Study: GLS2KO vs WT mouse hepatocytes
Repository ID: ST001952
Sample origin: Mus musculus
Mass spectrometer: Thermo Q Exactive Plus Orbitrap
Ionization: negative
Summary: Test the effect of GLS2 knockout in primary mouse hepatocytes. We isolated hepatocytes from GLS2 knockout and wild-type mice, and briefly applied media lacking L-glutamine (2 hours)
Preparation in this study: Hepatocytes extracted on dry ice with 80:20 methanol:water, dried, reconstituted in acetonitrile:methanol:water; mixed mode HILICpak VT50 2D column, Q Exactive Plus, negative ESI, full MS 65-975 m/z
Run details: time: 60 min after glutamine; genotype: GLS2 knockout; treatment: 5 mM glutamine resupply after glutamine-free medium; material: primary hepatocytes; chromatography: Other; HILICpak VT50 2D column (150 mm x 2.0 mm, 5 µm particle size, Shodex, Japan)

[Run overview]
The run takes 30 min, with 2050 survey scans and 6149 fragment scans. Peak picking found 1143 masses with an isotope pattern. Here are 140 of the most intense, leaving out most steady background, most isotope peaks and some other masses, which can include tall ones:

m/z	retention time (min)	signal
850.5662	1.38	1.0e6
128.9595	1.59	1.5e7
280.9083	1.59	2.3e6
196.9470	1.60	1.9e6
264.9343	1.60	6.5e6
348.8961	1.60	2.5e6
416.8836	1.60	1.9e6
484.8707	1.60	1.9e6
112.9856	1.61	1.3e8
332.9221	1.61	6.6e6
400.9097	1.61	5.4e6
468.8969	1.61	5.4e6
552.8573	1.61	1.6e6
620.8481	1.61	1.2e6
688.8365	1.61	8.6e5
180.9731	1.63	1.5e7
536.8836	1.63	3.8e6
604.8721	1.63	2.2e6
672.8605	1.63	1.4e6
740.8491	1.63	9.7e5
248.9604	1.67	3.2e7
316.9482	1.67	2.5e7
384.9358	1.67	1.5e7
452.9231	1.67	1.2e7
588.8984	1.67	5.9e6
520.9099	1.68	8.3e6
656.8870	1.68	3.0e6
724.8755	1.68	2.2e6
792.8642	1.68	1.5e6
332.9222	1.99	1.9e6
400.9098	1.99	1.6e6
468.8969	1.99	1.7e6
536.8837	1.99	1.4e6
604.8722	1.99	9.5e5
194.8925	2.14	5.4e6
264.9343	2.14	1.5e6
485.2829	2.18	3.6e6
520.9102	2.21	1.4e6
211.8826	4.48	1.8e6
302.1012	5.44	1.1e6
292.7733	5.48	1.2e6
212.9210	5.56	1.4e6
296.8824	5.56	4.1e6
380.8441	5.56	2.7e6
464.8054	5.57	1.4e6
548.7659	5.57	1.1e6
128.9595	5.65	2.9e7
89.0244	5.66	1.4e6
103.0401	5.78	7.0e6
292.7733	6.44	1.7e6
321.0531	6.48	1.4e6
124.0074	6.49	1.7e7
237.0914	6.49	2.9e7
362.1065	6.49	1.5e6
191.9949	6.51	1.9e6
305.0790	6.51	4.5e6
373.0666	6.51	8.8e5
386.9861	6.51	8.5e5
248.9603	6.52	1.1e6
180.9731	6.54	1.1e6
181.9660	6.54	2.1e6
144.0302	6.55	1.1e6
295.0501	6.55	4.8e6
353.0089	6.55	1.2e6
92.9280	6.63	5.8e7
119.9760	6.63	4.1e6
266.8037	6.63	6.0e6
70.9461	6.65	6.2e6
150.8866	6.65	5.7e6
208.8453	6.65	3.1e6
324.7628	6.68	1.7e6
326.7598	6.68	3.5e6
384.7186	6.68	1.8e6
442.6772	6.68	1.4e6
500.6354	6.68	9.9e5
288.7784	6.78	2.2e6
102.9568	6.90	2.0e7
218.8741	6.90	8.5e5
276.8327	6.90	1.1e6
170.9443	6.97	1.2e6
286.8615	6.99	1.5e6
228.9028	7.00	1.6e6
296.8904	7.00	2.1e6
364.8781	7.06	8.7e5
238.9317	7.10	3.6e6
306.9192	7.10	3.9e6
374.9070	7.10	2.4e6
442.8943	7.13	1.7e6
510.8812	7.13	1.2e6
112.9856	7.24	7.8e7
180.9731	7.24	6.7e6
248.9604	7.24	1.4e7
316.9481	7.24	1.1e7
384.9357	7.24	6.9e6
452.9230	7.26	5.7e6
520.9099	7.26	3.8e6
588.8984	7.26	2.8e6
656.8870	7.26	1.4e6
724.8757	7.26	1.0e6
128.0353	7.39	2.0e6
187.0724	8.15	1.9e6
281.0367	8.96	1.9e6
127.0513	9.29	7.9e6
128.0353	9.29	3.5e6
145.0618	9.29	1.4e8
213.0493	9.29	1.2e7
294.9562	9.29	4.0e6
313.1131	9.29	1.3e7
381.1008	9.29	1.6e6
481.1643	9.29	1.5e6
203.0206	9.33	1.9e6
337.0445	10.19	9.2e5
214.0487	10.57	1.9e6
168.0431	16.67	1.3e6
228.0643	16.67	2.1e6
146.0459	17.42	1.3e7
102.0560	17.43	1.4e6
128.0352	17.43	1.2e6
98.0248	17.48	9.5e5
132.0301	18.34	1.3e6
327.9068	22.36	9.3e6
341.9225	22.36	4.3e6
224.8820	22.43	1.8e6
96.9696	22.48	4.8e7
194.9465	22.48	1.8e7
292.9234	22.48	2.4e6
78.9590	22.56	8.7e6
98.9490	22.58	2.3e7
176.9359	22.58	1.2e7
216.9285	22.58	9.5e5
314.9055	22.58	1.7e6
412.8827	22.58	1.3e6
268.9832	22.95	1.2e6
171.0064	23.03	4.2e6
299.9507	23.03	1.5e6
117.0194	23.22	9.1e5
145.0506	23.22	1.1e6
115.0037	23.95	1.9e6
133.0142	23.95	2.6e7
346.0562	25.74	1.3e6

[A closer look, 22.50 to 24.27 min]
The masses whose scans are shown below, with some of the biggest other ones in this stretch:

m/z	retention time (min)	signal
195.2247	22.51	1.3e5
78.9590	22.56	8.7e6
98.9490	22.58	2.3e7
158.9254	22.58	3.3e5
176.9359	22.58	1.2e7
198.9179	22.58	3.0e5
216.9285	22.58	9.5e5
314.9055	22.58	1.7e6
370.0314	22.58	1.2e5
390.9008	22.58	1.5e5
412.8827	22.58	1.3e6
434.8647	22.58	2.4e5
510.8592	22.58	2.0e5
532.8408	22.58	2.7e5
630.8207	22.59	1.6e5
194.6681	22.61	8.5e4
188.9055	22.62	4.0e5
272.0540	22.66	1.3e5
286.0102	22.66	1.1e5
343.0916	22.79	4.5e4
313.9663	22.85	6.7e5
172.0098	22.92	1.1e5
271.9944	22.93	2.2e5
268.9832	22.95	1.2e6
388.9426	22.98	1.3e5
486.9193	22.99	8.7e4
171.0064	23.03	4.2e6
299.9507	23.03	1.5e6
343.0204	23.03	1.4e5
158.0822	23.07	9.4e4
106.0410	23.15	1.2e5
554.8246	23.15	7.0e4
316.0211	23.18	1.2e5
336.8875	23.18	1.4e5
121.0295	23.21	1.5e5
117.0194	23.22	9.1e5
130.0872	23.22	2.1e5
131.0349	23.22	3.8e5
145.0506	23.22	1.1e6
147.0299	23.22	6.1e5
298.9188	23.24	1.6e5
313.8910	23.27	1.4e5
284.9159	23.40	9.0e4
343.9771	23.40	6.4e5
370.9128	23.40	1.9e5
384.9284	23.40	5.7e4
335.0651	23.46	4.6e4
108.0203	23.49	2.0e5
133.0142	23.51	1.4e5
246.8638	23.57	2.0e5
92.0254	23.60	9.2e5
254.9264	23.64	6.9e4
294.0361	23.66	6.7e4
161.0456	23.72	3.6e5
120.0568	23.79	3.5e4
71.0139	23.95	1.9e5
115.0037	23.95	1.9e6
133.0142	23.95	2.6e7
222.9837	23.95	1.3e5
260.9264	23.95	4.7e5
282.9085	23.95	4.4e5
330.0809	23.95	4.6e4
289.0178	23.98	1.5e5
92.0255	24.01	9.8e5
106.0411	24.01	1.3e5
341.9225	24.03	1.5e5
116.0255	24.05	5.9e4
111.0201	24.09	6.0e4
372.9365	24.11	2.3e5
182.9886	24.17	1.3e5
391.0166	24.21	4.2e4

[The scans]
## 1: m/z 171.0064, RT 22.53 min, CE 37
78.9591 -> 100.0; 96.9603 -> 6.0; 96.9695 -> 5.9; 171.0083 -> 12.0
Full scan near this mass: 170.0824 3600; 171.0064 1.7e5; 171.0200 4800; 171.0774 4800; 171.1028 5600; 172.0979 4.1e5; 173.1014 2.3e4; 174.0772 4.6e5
[M-H]- of C3H9O6P; best candidate, uncertain: Glycerol 3-phosphate, O=P(O)(O)OCC(O)CO.
Peaks: m/z 78.9591 O3P-; m/z 96.9695 H2O4P-; m/z 171.0083 precursor
Ranked candidates for C3H9O6P [M-H]-: Glycerol 3-phosphate, O=P(O)(O)OCC(O)CO (53%); Glycerol 2-phosphate, O=P(O)(O)OC(CO)CO (23%); something else (24%)

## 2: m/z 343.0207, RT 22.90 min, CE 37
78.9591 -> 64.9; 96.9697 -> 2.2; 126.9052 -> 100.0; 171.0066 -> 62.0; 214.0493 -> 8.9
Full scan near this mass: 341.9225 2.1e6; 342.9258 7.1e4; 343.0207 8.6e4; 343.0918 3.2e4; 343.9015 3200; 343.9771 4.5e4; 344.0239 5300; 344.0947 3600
This mass peaks at the same time as that of scan 1, and the two masses fit one molecule, C3H9O6P, as [M-H]- there and [2M-H]- here. Without that clue: Likely inorganic or metal-containing ion. The spectrum may be mixed.

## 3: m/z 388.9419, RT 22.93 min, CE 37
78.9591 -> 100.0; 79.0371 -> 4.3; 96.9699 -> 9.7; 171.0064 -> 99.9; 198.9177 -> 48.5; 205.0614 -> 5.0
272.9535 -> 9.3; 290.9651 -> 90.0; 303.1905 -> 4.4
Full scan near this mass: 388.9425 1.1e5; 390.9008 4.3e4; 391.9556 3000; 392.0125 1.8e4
Likely inorganic or metal-containing ion.

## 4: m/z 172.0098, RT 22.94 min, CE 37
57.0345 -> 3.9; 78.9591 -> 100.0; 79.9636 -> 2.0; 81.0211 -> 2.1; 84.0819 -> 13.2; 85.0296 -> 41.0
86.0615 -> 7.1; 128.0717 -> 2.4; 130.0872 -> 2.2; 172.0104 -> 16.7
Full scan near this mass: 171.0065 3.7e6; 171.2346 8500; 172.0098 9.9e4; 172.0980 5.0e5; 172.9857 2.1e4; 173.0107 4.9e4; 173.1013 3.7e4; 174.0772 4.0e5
C3H8O6P-; most likely C3H9O6P as [M-H]-. No structure assigned. The selected precursor is its M+1 isotope peak. The spectrum may be mixed.

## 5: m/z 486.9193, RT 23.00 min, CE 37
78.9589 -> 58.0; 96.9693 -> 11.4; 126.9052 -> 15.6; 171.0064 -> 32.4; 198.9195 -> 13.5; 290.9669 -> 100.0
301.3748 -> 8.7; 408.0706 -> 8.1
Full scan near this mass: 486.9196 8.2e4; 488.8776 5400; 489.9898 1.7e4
Likely inorganic or metal-containing ion.

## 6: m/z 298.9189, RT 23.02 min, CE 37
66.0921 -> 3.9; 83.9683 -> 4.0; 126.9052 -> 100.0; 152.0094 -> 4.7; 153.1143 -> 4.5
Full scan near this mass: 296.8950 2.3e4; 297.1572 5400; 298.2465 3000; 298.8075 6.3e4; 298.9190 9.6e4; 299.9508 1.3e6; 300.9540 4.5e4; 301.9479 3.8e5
Likely inorganic or metal-containing ion.

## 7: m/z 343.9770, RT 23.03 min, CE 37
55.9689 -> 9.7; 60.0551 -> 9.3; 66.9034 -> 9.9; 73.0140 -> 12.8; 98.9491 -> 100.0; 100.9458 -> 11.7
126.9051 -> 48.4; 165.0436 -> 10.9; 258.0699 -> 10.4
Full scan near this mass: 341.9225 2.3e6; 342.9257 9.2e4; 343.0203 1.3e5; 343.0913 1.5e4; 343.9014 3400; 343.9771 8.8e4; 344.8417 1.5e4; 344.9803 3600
Likely inorganic or metal-containing ion.

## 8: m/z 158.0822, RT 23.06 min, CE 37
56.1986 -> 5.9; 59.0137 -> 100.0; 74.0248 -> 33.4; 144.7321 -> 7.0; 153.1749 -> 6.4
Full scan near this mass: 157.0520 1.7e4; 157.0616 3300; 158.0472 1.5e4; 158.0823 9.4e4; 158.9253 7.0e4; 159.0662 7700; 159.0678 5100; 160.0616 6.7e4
C7H12NO3-; most likely C7H13NO3 as [M-H]-. No structure assigned.
Peaks: m/z 59.0137 C2H3O2-; m/z 74.0248 C2H4NO2-

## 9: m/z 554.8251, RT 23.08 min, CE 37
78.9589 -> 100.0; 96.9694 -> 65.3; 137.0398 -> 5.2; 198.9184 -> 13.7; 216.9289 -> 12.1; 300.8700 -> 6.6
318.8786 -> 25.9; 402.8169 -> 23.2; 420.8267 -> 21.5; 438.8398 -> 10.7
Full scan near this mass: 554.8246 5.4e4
Likely inorganic or metal-containing ion.

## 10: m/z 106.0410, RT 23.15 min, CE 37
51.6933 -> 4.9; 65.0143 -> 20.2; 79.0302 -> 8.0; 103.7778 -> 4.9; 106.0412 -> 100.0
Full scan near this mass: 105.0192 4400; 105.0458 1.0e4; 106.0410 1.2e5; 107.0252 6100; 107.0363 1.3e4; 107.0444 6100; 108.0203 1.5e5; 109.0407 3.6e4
C5H4N3-; most likely C5H5N3 as [M-H]-. No structure assigned.
Peaks: m/z 65.0143 C3HN2-; m/z 79.0302 C4H3N2-; m/z 106.0412 precursor

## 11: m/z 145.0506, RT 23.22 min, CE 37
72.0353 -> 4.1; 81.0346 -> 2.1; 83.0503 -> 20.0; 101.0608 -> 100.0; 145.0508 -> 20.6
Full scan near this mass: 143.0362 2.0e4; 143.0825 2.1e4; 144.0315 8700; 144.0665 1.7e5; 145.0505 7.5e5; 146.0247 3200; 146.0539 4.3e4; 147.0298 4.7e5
Ion formula C6H9O4-; adduct and structure open. Likely class: Fatty Acyls.
Peaks: m/z 83.0503 C5H7O-; m/z 101.0608 C5H9O2-; m/z 145.0508 precursor

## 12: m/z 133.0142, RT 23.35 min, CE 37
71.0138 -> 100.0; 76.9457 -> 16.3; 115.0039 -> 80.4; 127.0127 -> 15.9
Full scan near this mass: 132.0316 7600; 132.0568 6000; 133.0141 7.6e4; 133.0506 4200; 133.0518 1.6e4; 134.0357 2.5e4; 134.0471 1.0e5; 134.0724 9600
Ion formula C4H5O5-; adduct and structure open.
Peaks: m/z 71.0138 C3H3O2-; m/z 115.0039 C4H3O4-

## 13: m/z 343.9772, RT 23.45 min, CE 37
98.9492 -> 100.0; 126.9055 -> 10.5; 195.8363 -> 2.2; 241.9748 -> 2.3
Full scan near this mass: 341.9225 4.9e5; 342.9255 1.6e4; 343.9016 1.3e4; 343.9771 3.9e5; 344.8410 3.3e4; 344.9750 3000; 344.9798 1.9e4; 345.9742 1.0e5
Likely inorganic or metal-containing ion.

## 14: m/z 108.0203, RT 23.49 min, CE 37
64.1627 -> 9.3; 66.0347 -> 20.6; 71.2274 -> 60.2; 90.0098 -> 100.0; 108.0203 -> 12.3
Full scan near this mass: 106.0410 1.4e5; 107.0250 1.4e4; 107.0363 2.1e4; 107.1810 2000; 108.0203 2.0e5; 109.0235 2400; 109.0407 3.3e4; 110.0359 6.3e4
C4H2N3O-; most likely C4H3N3O as [M-H]-. No structure assigned.
Peaks: m/z 90.0098 C4N3-; m/z 108.0203 precursor
Ranked candidates for C4H3N3O [M-H]-: 2-[amino(hydroxy)methylidene]propanedinitrile, N#CC(C#N)=C(N)O (20%); N#CCC(C#N)=NO (in silico) (11%); 2-[(hydroxyamino)methylidene]propanedinitrile, N#CC(C#N)=CNO (7%); something else (62%)

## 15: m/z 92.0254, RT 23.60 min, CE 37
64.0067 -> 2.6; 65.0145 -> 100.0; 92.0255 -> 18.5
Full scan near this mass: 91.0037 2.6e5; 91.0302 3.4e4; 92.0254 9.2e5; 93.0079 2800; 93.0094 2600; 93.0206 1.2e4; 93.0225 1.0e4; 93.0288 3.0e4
C4H2N3-; most likely C4H3N3 as [M-H]-. No structure assigned. Likely class: Organonitrogen compounds.
Peaks: m/z 65.0145 C3HN2-; m/z 92.0255 precursor
Ranked candidates for C4H3N3 [M-H]-: 2-(aminomethylidene)propanedinitrile, N#CC(C#N)=CN (29%); 2-aminobut-2-enedinitrile, N#CC=C(N)C#N (5%); 1H-pyrazole-4-carbonitrile, N#Cc1cn[nH]c1 (4%); something else (62%)

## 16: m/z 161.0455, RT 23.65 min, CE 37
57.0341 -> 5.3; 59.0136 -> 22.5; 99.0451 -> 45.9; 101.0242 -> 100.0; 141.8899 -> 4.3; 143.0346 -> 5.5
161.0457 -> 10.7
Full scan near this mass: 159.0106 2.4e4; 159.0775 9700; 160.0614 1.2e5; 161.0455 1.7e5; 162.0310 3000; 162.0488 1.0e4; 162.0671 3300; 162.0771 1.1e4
Ion formula C6H9O5-; adduct and structure open.
Peaks: m/z 57.0341 C3H5O-; m/z 59.0136 C2H3O2-; m/z 99.0451 C5H7O2-; m/z 101.0242 C4H5O3-; m/z 143.0346 C6H7O4-; m/z 161.0457 precursor

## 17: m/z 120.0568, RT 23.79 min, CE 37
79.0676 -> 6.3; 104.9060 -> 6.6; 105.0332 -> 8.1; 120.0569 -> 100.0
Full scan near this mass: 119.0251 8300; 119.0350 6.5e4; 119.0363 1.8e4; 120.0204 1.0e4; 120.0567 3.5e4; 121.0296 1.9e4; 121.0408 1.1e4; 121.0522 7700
C6H6N3-; most likely C6H7N3 as [M-H]-. No structure assigned.

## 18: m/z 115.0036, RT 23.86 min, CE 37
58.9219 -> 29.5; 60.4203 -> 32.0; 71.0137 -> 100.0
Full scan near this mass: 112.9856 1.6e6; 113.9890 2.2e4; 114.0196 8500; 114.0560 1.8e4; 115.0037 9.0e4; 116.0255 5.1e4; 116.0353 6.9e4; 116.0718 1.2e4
[M-H-H2O]- of C4H6O5, probably Malic acid, O=C(O)CC(O)C(=O)O. Another ion of the same compound would help confirm this.
Peaks: m/z 71.0137 C3H3O2-

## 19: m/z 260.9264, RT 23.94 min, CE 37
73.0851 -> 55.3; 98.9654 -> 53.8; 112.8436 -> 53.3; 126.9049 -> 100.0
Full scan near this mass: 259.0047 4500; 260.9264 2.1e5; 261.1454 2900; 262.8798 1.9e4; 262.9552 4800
Likely inorganic or metal-containing ion.

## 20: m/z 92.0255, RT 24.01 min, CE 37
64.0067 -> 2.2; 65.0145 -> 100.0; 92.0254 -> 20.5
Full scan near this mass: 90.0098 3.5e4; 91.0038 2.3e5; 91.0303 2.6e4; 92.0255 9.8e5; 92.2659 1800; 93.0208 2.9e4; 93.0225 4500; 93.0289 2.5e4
C4H2N3-; most likely C4H3N3 as [M-H]-. No structure assigned.
Peaks: m/z 65.0145 C3HN2-; m/z 92.0254 precursor
Ranked candidates for C4H3N3 [M-H]-: 2-(aminomethylidene)propanedinitrile, N#CC(C#N)=CN (29%); 2-aminobut-2-enedinitrile, N#CC=C(N)C#N (5%); 1H-pyrazole-4-carbonitrile, N#Cc1cn[nH]c1 (4%); something else (62%)

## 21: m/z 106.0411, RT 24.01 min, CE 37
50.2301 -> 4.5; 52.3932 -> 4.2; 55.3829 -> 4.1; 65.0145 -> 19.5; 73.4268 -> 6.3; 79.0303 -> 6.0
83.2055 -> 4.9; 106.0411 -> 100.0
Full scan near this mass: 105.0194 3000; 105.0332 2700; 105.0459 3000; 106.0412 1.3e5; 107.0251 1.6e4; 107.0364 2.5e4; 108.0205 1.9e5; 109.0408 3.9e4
C5H4N3-; most likely C5H5N3 as [M-H]-. No structure assigned.
Peaks: m/z 65.0145 C3HN2-; m/z 79.0303 C4H3N2-; m/z 106.0411 precursor

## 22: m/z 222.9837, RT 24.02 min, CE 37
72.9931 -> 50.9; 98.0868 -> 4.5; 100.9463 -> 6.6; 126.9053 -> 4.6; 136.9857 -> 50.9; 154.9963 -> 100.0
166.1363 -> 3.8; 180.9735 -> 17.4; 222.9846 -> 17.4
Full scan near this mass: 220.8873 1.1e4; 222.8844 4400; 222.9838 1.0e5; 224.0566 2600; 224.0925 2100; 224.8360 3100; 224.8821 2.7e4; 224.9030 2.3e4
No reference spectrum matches. Formula: undetermined. Neutral losses: C2H2O to 180.9735.

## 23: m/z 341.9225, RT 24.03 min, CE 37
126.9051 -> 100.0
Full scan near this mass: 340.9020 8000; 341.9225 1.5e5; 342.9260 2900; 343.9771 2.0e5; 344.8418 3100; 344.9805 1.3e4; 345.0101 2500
Likely inorganic or metal-containing ion.

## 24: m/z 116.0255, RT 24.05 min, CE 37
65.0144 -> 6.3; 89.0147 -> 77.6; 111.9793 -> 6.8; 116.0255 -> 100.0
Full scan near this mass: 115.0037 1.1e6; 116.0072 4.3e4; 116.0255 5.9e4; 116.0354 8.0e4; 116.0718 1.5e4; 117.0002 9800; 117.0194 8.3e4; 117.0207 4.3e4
C6H2N3-; most likely C6H3N3 as [M-H]-. No structure assigned. The spectrum may be mixed.

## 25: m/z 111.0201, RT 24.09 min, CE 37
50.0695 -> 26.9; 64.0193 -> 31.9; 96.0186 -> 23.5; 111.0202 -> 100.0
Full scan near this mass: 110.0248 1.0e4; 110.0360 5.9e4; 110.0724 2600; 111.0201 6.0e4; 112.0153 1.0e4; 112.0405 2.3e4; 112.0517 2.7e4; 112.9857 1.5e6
Ion formula C4H3N2O2-; adduct and structure open.

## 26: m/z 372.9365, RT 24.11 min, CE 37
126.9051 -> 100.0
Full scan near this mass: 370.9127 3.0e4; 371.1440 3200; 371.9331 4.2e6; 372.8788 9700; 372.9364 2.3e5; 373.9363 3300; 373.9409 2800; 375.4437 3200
Likely inorganic or metal-containing ion.

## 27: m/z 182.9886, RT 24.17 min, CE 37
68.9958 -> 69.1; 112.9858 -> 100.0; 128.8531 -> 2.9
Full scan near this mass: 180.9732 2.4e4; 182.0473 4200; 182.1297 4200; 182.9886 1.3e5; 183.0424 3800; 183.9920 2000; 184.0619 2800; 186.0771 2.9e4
Ion formula probably C3HF6O2-.
Peaks: m/z 68.9958 CF3-; m/z 112.9858 C2F3O2-

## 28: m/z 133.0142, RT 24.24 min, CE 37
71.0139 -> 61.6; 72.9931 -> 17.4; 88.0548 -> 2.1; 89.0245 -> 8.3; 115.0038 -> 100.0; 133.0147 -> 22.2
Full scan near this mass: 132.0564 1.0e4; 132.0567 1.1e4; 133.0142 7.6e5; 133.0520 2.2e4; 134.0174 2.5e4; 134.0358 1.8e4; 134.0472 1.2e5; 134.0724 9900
Ion formula C4H5O5-; adduct and structure open.
Peaks: m/z 71.0139 C3H3O2-; m/z 72.9931 C2HO3-; m/z 89.0245 C3H5O3-; m/z 115.0038 C4H3O4-; m/z 133.0147 precursor

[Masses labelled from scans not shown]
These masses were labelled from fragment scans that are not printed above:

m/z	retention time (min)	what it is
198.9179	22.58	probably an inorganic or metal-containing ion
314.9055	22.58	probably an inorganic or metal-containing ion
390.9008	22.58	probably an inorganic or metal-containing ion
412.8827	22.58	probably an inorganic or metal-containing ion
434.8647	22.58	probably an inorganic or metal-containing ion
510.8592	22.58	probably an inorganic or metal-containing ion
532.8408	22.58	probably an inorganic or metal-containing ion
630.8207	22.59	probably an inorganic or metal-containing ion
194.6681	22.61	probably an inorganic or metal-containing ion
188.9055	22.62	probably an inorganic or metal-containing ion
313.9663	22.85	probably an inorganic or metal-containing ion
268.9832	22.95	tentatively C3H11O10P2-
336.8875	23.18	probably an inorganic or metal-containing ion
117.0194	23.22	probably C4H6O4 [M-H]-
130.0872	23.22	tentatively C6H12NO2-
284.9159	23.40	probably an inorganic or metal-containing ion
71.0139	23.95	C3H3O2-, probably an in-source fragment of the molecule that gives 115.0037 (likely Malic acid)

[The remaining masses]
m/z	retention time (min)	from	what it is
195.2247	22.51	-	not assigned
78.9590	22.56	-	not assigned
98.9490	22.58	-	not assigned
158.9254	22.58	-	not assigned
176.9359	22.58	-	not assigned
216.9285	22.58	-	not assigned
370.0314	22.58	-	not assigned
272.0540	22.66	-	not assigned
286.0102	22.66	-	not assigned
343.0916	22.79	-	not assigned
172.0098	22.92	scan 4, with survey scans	probably an isotope peak of 171.0064
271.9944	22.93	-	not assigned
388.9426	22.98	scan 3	probably an inorganic or metal-containing ion
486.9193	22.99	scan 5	probably an inorganic or metal-containing ion
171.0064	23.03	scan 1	tentatively Glycerol 3-phosphate, C3H9O6P [M-H]-
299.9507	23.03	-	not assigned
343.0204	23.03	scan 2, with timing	probably [2M-H]- of the molecule that gives 171.0064 (tentatively Glycerol 3-phosphate)
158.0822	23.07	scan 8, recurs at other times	probably C7H13NO3 [M-H]- (perhaps background, or a peak's tail)
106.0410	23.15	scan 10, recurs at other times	probably C5H5N3 [M-H]- (perhaps background, or a peak's tail)
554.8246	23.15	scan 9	probably an inorganic or metal-containing ion
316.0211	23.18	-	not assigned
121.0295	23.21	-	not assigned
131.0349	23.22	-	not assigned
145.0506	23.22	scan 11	C6H9O4-
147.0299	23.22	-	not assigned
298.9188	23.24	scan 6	probably an inorganic or metal-containing ion
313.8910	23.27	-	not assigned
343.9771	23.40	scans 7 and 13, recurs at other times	probably an inorganic or metal-containing ion (perhaps background, or a peak's tail)
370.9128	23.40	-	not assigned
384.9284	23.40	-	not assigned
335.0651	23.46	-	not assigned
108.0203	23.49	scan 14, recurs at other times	probably C4H3N3O [M-H]- (perhaps background, or a peak's tail)
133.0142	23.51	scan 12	C4H5O5-
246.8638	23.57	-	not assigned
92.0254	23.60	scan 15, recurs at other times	probably C4H3N3 [M-H]- (perhaps background, or a peak's tail)
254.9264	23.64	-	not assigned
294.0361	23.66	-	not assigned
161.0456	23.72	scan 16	C6H9O5-
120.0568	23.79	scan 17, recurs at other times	probably C6H7N3 [M-H]- (perhaps background, or a peak's tail)
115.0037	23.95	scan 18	likely Malic acid, C4H6O5 [M-H-H2O]-
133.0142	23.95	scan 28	C4H5O5-
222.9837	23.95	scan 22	not assigned
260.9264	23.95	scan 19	probably an inorganic or metal-containing ion
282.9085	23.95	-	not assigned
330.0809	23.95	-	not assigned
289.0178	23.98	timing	probably [2M+Na-2H]- of the molecule that gives 115.0037 (likely Malic acid)
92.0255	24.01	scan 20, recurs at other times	probably C4H3N3 [M-H]- (perhaps background, or a peak's tail)
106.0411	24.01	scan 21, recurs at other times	probably C5H5N3 [M-H]- (perhaps background, or a peak's tail)
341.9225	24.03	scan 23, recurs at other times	probably an inorganic or metal-containing ion (perhaps background, or a peak's tail)
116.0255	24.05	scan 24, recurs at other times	probably C6H3N3 [M-H]- (the spectrum may be mixed) (perhaps background, or a peak's tail)
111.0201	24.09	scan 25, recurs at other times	probably C4H3N2O2- (perhaps background, or a peak's tail)
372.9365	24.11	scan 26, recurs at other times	probably an inorganic or metal-containing ion (perhaps background, or a peak's tail)
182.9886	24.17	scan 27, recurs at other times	tentatively C3HF6O2- (perhaps background, or a peak's tail)
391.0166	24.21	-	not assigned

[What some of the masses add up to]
- At 23.03 min, 2 masses probably come from one molecule, tentatively Glycerol 3-phosphate (C3H9O6P): 171.0064 [M-H]- and 343.0204 [2M-H]-.
- At 23.95 min, 3 masses probably come from one molecule, likely Malic acid (C4H6O5): 115.0037 [M-H-H2O]-, 289.0178 [2M+Na-2H]- and 71.0139 fragment.